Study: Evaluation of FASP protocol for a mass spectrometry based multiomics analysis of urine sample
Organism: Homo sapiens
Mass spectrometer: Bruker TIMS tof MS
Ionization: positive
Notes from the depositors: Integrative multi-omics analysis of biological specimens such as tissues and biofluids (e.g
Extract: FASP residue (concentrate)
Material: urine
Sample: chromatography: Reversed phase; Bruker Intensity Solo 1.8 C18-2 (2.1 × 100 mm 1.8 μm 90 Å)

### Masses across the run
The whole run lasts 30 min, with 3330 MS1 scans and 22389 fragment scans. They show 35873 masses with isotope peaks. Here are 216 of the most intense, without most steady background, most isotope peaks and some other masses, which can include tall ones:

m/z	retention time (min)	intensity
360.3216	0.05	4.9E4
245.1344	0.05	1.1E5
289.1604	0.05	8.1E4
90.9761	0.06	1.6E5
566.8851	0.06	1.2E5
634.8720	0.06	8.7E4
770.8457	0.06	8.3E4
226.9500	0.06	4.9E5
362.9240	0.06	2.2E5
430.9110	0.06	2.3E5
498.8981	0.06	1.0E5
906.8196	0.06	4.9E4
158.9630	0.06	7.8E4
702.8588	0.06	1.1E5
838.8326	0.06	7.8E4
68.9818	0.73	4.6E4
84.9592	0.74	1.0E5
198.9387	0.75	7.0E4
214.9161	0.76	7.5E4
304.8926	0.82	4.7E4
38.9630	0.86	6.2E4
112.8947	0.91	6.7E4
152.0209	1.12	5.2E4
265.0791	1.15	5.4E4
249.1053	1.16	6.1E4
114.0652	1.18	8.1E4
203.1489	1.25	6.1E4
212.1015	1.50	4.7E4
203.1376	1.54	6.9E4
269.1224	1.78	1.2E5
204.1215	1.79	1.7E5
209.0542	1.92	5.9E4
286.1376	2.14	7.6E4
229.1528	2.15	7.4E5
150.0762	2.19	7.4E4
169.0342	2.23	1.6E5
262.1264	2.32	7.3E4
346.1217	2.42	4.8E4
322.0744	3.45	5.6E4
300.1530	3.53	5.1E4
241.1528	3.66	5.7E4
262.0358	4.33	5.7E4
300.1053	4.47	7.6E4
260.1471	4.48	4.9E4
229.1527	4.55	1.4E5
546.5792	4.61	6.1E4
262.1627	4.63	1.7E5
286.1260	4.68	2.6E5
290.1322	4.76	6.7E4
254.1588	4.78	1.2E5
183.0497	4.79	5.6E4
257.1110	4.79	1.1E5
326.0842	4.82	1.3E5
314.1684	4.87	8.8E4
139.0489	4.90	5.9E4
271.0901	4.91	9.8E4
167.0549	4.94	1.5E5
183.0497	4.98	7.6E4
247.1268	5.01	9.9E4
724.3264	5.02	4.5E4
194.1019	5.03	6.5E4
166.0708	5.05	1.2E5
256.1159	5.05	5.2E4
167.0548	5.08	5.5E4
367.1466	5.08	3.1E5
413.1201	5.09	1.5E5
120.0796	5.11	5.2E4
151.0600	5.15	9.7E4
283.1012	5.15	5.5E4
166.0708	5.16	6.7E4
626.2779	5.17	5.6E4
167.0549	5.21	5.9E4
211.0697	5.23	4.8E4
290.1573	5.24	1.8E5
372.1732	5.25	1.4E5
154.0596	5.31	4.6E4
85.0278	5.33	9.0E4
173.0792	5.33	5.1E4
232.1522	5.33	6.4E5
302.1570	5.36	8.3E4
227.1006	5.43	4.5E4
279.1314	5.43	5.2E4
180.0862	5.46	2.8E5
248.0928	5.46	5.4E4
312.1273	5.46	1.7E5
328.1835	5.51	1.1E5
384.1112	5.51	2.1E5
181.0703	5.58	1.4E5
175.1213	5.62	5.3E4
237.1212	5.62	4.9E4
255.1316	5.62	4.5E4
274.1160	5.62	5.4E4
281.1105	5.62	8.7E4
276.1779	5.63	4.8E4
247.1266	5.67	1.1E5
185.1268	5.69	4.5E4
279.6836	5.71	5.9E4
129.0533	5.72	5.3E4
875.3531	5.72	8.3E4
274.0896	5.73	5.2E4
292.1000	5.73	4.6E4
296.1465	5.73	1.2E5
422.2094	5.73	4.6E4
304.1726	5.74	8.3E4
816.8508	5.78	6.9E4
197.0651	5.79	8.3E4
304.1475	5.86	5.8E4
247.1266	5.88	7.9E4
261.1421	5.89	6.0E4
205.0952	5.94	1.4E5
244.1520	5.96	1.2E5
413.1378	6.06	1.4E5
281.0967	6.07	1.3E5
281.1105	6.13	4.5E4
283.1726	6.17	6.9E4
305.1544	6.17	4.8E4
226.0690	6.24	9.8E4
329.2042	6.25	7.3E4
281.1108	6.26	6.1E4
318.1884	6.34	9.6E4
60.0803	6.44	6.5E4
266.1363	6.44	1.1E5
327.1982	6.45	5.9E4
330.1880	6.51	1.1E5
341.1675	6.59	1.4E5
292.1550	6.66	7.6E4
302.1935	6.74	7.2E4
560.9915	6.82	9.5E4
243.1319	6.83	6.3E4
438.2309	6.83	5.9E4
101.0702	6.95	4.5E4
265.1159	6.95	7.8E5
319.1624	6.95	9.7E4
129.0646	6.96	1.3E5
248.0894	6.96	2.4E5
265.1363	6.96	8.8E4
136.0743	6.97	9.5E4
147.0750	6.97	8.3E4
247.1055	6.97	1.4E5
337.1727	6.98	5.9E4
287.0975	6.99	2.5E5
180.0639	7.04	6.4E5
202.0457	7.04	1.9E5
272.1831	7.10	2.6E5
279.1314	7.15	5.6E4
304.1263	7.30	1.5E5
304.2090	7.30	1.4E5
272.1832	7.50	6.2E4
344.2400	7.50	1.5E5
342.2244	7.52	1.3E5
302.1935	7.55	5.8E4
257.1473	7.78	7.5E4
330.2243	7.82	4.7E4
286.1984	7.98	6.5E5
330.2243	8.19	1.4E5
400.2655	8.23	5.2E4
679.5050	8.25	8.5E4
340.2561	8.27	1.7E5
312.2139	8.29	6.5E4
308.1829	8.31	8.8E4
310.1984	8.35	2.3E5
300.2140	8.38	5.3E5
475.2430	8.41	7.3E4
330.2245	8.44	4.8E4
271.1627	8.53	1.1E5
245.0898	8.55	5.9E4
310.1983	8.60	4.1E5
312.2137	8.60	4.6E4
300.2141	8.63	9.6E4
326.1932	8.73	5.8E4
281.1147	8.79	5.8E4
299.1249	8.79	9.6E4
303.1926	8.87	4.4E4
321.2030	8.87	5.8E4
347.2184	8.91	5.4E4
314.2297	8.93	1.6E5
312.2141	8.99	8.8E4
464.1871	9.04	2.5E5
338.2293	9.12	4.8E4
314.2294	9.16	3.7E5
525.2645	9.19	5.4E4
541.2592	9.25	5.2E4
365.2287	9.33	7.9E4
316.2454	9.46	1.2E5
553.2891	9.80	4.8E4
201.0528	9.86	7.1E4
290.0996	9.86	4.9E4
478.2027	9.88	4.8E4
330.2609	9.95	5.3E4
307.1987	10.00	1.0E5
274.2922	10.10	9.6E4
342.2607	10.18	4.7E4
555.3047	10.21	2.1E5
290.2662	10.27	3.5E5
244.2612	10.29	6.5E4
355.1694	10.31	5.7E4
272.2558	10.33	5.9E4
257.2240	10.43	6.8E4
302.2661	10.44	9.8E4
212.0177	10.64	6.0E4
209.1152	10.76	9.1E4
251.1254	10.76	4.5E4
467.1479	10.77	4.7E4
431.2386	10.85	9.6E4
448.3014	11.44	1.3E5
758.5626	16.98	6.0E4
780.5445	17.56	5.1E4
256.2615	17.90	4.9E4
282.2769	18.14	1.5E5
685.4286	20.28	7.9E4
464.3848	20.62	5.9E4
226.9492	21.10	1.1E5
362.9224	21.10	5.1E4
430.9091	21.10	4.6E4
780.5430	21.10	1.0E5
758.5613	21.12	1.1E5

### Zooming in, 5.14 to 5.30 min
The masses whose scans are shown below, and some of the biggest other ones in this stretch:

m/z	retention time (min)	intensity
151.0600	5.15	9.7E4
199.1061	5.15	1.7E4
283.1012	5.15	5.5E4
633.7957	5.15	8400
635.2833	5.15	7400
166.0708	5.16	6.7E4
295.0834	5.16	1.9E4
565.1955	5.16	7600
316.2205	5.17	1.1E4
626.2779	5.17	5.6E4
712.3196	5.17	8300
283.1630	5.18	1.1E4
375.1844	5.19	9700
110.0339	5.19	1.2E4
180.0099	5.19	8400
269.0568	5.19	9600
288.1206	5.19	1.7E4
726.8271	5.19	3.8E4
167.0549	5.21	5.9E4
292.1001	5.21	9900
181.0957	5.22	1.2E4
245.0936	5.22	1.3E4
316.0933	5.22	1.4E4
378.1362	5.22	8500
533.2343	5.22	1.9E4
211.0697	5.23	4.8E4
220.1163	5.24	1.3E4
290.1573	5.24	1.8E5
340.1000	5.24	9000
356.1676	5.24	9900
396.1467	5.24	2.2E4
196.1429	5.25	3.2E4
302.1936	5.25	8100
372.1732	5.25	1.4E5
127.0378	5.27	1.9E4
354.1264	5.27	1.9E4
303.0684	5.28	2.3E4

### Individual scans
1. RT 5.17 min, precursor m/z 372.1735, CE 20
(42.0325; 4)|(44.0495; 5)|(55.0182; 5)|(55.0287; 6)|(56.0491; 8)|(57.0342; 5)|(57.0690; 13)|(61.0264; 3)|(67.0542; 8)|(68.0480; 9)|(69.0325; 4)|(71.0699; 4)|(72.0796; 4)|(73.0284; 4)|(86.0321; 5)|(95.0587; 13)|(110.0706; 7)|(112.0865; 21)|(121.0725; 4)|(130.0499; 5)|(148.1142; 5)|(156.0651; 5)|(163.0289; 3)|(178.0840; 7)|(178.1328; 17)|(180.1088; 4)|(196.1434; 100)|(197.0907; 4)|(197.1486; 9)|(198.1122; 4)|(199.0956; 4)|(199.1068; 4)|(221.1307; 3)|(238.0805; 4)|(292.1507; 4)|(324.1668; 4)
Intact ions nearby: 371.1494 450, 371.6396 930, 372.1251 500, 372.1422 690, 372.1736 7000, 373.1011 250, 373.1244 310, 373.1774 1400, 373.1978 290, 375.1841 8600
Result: Precursor loses C6H8O6 to 196.1434. Candidate ion formulas, none certain: C16H26N3O7+ 0.53. Under C16H26N3O7+: peaks explained: 238.0805 C10H12N3O4+, 196.1434 C10H18N3O+, 178.1328 C10H16N3+, 178.0840 C10H12NO2+, 156.0651 C7H10NO3+, 130.0499 C5H8NO3+, 112.0865 C5H10N3+, 110.0706 C5H8N3+, 95.0587 C5H7N2+, 72.0796 C4H10N+, 68.0480 C4H6N+, 67.0542 C5H7+, 57.0690 C4H9+, 56.0491 C3H6N+, 55.0287 C2H3N2+, 55.0182 C3H3O+, 44.0495 C2H6N+. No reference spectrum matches.

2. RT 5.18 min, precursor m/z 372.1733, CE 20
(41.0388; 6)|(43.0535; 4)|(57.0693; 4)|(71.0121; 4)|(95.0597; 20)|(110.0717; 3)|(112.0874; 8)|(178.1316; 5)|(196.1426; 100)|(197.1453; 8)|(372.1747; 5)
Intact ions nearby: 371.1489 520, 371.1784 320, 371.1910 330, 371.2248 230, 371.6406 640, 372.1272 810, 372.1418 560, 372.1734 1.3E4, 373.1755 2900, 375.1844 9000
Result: Precursor loses C6H8O6 to 196.1426. By mass alone: 95.0597 C5H7N2+, 41.0388 C3H5+. Candidate ion formulas, none certain: C16H26N3O7+ 0.47. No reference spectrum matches.

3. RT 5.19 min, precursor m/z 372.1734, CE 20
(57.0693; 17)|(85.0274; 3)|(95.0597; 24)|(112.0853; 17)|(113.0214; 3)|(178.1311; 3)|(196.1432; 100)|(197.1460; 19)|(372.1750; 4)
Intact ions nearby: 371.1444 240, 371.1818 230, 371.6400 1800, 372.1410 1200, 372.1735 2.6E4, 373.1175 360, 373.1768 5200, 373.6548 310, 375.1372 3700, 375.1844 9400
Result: Precursor loses C6H8O6 to 196.1432. By mass alone: 95.0597 C5H7N2+, 57.0693 C4H9+. Candidate ion formulas, none certain: C16H26N3O7+ 0.30. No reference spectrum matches.

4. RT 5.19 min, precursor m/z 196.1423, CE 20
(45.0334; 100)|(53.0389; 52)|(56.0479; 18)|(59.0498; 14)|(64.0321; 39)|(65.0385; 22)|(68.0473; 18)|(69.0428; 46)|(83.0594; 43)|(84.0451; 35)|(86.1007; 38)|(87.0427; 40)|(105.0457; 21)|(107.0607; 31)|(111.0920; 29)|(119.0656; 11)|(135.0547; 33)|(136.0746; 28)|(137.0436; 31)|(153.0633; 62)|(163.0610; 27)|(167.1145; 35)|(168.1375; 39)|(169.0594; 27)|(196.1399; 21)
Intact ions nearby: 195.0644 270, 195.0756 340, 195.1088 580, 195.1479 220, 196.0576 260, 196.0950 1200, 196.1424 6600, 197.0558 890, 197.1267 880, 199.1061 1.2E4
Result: By mass alone: 168.1375 C10H18NO+, 136.0746 C8H10NO+, 83.0594 C4H7N2+, 45.0334 C2H5O+. Often a marker: 136.0746 (tyrosine immonium); isomers are possible. No confident formula. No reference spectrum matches.

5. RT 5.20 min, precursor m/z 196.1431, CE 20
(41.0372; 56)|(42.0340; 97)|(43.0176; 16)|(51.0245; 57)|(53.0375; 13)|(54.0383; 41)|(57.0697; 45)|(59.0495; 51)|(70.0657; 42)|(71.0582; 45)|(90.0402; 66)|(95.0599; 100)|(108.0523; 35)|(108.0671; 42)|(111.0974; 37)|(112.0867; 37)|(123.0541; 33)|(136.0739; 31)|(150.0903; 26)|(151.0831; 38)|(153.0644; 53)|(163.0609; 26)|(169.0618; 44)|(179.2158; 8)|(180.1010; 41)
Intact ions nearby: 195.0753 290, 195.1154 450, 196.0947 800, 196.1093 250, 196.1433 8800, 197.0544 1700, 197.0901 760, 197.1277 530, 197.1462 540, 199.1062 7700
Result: By mass alone: 150.0903 C9H12NO+, 123.0541 C6H7N2O+, 95.0599 C5H7N2+, 57.0697 C4H9+, 43.0176 C2H3O+, 42.0340 C2H4N+. No confident formula. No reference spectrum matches.

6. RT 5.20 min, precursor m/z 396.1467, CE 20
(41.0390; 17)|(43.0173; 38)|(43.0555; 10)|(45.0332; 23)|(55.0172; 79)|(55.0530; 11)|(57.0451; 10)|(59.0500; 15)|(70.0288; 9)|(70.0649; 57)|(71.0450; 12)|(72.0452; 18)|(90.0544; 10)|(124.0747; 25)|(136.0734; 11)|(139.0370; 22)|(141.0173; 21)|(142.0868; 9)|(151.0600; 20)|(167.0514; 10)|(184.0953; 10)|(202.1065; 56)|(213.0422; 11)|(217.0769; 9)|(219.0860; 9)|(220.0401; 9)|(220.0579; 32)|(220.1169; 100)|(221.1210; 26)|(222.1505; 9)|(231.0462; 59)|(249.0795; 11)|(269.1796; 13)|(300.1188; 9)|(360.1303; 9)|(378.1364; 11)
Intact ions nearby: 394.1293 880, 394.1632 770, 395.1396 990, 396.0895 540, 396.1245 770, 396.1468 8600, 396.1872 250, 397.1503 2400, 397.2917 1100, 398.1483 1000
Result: Best ion formula, uncertain: C15H26NO11+. A better scan would help confirm this. Confidence 0.80.
Peak assignments: m/z 41.0390 C3H5+ | m/z 43.0173 C2H3O+ | m/z 45.0332 C2H5O+ | m/z 55.0172 C3H3O+ | m/z 55.0530 C4H7+ | m/z 70.0288 C3H4NO+ | m/z 70.0649 C4H8N+ | m/z 90.0544 C3H8NO2+ | m/z 124.0747 C7H10NO+ | m/z 139.0370 C7H7O3+ | m/z 141.0173 C6H5O4+ | m/z 151.0600 C5H11O5+ | m/z 184.0953 C9H14NO3+ | m/z 202.1065 C9H16NO4+ | m/z 220.1169 C9H18NO5+ | m/z 378.1364 C15H24NO10+ loss of H2O

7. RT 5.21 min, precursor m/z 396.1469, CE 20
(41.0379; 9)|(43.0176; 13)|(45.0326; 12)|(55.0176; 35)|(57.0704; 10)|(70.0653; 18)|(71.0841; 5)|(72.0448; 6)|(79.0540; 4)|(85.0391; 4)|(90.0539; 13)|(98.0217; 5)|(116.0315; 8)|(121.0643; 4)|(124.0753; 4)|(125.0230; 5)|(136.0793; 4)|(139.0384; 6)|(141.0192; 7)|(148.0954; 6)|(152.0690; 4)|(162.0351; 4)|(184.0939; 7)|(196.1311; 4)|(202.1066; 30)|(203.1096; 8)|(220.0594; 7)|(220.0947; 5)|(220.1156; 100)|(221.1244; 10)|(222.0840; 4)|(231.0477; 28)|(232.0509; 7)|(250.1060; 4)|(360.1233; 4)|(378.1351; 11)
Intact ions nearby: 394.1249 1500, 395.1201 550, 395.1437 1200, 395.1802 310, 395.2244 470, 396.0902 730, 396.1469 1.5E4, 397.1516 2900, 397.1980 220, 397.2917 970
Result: Best ion formula, uncertain: C15H26NO11+. A better scan would help confirm this. Confidence 0.80.
Peak assignments: m/z 41.0379 C3H5+ | m/z 43.0176 C2H3O+ | m/z 45.0326 C2H5O+ | m/z 55.0176 C3H3O+ | m/z 57.0704 C4H9+ | m/z 70.0653 C4H8N+ | m/z 71.0841 C5H11+ | m/z 72.0448 C3H6NO+ | m/z 79.0540 C6H7+ | m/z 90.0539 C3H8NO2+ | m/z 124.0753 C7H10NO+ | m/z 125.0230 C6H5O3+ | m/z 139.0384 C7H7O3+ | m/z 148.0954 C6H14NO3+ | m/z 152.0690 C8H10NO2+ | m/z 202.1066 C9H16NO4+ | m/z 220.0947 C12H14NO3+ | m/z 220.1156 C9H18NO5+ | m/z 231.0477 C9H11O7+

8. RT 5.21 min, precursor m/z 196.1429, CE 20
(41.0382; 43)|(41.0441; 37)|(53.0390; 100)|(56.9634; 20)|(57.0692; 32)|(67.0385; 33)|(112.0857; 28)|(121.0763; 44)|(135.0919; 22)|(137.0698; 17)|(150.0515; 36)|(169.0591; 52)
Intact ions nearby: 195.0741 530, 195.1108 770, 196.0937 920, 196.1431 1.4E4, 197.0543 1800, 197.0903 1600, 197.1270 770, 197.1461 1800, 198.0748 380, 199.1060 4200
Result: Precursor loses C3H9N to 137.0698. By mass alone: 137.0698 C7H9N2O+, 112.0857 C5H10N3+, 57.0692 C4H9+, 41.0382 C3H5+. No confident formula. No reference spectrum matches.

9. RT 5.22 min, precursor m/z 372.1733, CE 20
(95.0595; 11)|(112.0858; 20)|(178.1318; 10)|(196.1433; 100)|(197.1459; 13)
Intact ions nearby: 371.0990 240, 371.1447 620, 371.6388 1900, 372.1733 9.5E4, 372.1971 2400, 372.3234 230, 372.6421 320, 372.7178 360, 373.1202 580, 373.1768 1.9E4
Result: Precursor loses C6H8O6 to 196.1433. Candidate ion formulas, none certain: C16H26N3O7+ 0.75. Under C16H26N3O7+: peaks explained: 196.1433 C10H18N3O+, 178.1318 C10H16N3+, 112.0858 C5H10N3+, 95.0595 C5H7N2+. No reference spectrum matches.

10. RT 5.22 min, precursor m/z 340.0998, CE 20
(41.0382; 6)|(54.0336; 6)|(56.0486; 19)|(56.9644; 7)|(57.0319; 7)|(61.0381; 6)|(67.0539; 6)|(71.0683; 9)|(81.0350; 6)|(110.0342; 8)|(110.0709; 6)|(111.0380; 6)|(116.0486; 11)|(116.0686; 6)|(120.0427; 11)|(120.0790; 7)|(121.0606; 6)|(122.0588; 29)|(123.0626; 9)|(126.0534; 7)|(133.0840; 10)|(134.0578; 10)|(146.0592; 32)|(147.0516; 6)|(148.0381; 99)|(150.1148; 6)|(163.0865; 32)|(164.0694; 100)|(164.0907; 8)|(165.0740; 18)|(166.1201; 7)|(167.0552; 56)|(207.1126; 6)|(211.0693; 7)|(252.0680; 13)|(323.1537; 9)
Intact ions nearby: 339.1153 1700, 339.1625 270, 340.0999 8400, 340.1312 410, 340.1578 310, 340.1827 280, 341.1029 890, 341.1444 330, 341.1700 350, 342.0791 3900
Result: C15H18NO8+; most likely C15H17NO8 as [M+H]+. No structure assigned. A better scan would help confirm this. Confidence 0.79.
Peak assignments: m/z 41.0382 C3H5+ | m/z 54.0336 C3H4N+ | m/z 56.0486 C3H6N+ | m/z 67.0539 C5H7+ | m/z 116.0486 C8H6N+ | m/z 120.0427 C7H6NO+ | m/z 120.0790 C8H10N+ | m/z 122.0588 C7H8NO+ | m/z 126.0534 C6H8NO2+ | m/z 133.0840 C6H13O3+ | m/z 146.0592 C9H8NO+ | m/z 148.0381 C8H6NO2+ | m/z 164.0694 C9H10NO2+

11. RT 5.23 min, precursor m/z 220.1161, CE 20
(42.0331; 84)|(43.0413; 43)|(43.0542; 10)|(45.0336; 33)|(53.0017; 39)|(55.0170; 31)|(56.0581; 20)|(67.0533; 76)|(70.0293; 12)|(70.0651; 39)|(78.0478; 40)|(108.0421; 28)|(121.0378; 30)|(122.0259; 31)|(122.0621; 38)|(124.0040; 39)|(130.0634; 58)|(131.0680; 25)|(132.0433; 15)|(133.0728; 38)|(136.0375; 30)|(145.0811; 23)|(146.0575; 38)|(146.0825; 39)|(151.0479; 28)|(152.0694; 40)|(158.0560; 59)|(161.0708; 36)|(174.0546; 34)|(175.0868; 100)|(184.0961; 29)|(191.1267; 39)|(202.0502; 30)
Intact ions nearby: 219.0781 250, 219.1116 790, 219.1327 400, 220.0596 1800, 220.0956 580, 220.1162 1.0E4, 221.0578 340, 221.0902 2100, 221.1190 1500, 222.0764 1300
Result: Best ion formula, uncertain: C9H18NO5+. A better scan would help confirm this.

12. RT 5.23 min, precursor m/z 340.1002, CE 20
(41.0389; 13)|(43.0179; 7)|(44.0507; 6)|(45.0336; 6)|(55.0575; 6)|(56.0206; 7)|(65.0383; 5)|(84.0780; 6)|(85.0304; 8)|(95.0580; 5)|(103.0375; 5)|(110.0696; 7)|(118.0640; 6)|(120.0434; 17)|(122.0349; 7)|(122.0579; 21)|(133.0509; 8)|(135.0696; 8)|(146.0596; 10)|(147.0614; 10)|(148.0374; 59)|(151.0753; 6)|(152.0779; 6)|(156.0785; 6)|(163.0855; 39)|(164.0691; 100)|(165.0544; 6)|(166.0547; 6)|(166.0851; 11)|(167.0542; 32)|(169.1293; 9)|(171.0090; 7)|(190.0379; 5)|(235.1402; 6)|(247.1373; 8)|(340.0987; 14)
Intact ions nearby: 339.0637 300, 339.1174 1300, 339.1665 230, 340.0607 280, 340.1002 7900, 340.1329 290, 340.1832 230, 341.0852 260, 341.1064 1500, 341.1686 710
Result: C15H18NO8+; most likely C15H17NO8 as [M+H]+. No structure assigned. A better scan would help confirm this. Confidence 0.79.
Peak assignments: m/z 41.0389 C3H5+ | m/z 43.0179 C2H3O+ | m/z 45.0336 C2H5O+ | m/z 65.0383 C5H5+ | m/z 103.0375 C4H7O3+ | m/z 118.0640 C8H8N+ | m/z 120.0434 C7H6NO+ | m/z 146.0596 C9H8NO+ | m/z 148.0374 C8H6NO2+ | m/z 164.0691 C9H10NO2+ | m/z 165.0544 C9H9O3+ | m/z 166.0851 C9H12NO2+ | m/z 167.0542 C5H11O6+ | m/z 340.0987 precursor

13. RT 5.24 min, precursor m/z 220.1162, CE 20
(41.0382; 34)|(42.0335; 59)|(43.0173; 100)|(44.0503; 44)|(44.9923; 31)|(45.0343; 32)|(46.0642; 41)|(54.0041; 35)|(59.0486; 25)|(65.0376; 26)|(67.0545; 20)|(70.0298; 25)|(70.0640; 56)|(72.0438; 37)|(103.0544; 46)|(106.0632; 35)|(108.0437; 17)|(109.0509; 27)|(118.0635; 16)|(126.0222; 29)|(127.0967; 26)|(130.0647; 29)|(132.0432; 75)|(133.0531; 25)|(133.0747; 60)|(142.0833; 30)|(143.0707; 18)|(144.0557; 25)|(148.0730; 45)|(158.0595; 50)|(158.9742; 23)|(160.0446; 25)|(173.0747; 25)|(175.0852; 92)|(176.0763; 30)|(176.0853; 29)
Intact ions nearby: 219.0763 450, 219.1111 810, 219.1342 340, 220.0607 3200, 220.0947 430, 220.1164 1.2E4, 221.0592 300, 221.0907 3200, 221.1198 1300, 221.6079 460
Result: Best ion formula, uncertain: C9H18NO5+. A better scan would help confirm this.

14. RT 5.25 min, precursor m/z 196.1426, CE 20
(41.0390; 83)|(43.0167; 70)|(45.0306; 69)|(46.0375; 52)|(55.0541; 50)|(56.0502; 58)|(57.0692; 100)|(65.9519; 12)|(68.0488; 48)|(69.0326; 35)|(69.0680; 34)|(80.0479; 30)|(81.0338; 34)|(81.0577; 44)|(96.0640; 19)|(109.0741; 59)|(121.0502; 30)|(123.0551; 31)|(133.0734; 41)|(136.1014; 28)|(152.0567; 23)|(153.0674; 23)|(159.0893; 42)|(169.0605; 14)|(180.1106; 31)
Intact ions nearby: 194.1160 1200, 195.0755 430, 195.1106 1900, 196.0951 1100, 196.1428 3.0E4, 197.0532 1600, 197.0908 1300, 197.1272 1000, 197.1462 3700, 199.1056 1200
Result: Best ion formula, uncertain: C10H18N3O+.

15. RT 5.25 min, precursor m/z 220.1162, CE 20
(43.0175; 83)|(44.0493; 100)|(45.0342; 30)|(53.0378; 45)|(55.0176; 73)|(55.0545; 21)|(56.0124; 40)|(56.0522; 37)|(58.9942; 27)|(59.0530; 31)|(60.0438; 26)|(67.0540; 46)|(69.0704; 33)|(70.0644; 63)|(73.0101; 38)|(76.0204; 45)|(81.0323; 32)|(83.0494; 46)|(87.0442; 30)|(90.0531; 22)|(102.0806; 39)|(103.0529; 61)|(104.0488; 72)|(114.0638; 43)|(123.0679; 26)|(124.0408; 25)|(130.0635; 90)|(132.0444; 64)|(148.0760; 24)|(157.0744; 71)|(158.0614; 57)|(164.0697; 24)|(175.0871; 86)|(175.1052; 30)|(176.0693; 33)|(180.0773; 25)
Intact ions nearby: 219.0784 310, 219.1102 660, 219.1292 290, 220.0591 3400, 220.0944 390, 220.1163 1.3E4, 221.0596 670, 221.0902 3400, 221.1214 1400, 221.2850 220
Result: Best ion formula, uncertain: C9H18NO5+. Confidence 0.66.
Peak assignments: m/z 43.0175 C2H3O+ | m/z 44.0493 C2H6N+ | m/z 45.0342 C2H5O+ | m/z 53.0378 C4H5+ | m/z 55.0176 C3H3O+ | m/z 55.0545 C4H7+ | m/z 56.0124 C2H2NO+ | m/z 60.0438 C2H6NO+ | m/z 67.0540 C5H7+ | m/z 69.0704 C5H9+ | m/z 70.0644 C4H8N+ | m/z 81.0323 C5H5O+ | m/z 83.0494 C5H7O+ | m/z 87.0442 C4H7O2+ | m/z 103.0529 C8H7+ | m/z 104.0488 C7H6N+ | m/z 123.0679 C7H9NO+• | m/z 130.0635 C9H8N+ | m/z 132.0444 C8H6NO+

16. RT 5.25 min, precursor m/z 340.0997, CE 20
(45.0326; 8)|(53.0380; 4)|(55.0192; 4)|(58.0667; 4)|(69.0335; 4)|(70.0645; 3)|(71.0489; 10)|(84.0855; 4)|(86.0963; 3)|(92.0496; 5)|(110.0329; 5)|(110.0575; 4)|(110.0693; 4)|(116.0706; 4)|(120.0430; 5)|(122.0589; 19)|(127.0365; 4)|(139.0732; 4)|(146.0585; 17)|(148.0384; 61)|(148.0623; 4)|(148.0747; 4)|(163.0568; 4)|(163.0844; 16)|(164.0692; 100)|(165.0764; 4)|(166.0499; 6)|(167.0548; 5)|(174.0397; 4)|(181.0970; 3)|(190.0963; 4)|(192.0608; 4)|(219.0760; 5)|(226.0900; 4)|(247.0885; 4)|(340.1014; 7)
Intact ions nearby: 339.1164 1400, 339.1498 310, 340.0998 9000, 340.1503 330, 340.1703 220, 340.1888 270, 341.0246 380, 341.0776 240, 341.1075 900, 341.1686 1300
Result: Best ion formula, uncertain: C15H18NO8+. Confidence 0.89.
Candidates for C15H17NO8 [M+H]+, with the chance of each: C=CC(=O)Nc1ccc(OC2OC(C(=O)O)C(O)C(O)C2O)cc1 (8%) | O=C1CCc2cc(OC3OC(C(=O)O)C(O)C(O)C3O)ccc2N1 (3%) | none of these (89%)
Peak assignments: m/z 45.0326 C2H5O+ | m/z 71.0489 C4H7O+ | m/z 92.0496 C6H6N+ | m/z 120.0430 C7H6NO+ | m/z 122.0589 C7H8NO+ | m/z 146.0585 C9H8NO+ | m/z 148.0384 C8H6NO2+ | m/z 164.0692 C9H10NO2+ | m/z 167.0548 C5H11O6+ | m/z 340.1014 precursor

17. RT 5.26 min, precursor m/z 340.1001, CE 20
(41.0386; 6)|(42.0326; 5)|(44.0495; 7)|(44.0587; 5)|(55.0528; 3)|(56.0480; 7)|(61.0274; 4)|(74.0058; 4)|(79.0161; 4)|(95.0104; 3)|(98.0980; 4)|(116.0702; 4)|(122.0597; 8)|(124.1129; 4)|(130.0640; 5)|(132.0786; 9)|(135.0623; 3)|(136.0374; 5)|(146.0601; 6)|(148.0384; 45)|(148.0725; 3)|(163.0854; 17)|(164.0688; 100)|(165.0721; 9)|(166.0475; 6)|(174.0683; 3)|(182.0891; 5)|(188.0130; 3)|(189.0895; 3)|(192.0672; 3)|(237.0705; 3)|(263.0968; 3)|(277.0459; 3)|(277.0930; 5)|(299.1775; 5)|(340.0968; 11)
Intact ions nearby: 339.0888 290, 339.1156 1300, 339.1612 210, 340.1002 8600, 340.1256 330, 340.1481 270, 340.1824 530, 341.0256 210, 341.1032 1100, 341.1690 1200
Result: C15H18NO8+; most likely C15H17NO8 as [M+H]+. No structure assigned. A better scan would help confirm this. Confidence 0.79.
Peak assignments: m/z 41.0386 C3H5+ | m/z 42.0326 C2H4N+ | m/z 44.0495 C2H6N+ | m/z 122.0597 C7H8NO+ | m/z 130.0640 C9H8N+ | m/z 136.0374 C7H6NO2+ | m/z 148.0384 C8H6NO2+ | m/z 164.0688 C9H10NO2+ | m/z 340.0968 precursor

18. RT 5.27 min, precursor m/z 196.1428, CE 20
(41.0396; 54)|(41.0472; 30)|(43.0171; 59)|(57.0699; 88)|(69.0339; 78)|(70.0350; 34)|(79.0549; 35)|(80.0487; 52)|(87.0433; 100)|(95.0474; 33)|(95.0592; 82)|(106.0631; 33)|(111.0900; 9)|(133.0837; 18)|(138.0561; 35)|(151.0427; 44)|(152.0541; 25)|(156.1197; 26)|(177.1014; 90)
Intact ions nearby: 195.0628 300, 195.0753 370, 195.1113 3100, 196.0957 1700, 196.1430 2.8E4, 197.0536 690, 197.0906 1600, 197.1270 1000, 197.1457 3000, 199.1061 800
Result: By mass alone: 95.0592 C5H7N2+, 80.0487 C5H6N+, 57.0699 C4H9+, 43.0171 C2H3O+. No confident formula. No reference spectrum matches.

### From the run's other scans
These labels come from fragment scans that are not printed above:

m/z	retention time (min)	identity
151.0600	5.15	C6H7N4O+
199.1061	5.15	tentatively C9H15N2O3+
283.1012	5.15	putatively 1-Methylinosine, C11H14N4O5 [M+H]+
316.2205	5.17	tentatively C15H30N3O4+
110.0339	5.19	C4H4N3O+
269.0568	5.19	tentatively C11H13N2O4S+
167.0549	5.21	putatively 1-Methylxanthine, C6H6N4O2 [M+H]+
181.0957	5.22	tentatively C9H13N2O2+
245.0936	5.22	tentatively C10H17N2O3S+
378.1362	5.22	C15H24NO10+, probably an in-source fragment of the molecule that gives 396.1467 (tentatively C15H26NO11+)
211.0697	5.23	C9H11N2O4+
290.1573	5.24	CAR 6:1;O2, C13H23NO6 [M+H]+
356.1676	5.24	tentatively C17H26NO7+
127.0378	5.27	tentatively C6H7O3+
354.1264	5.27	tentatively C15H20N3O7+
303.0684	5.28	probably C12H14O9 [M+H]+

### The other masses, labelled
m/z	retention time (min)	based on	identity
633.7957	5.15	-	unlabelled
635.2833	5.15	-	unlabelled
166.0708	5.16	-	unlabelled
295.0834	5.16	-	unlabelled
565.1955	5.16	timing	probably [2M+H]+ of the molecule that gives 283.1012 (putatively 1-Methylinosine)
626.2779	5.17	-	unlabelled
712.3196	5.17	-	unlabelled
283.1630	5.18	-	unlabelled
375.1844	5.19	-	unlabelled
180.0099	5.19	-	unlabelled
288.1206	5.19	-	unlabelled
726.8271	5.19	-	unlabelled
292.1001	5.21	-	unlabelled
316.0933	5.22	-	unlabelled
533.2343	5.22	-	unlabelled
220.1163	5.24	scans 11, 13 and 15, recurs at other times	tentatively C9H18NO5+ (perhaps background, or a peak's tail)
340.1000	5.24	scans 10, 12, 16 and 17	probably C15H17NO8 [M+H]+
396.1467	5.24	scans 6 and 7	tentatively C15H26NO11+
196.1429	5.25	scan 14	tentatively C10H18N3O+
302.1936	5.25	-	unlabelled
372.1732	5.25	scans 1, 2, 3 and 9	unlabelled

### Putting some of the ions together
- At 5.15 min, 2 masses probably come from one molecule, putatively 1-Methylinosine (C11H14N4O5): 283.1012 [M+H]+ and 565.1955 [2M+H]+.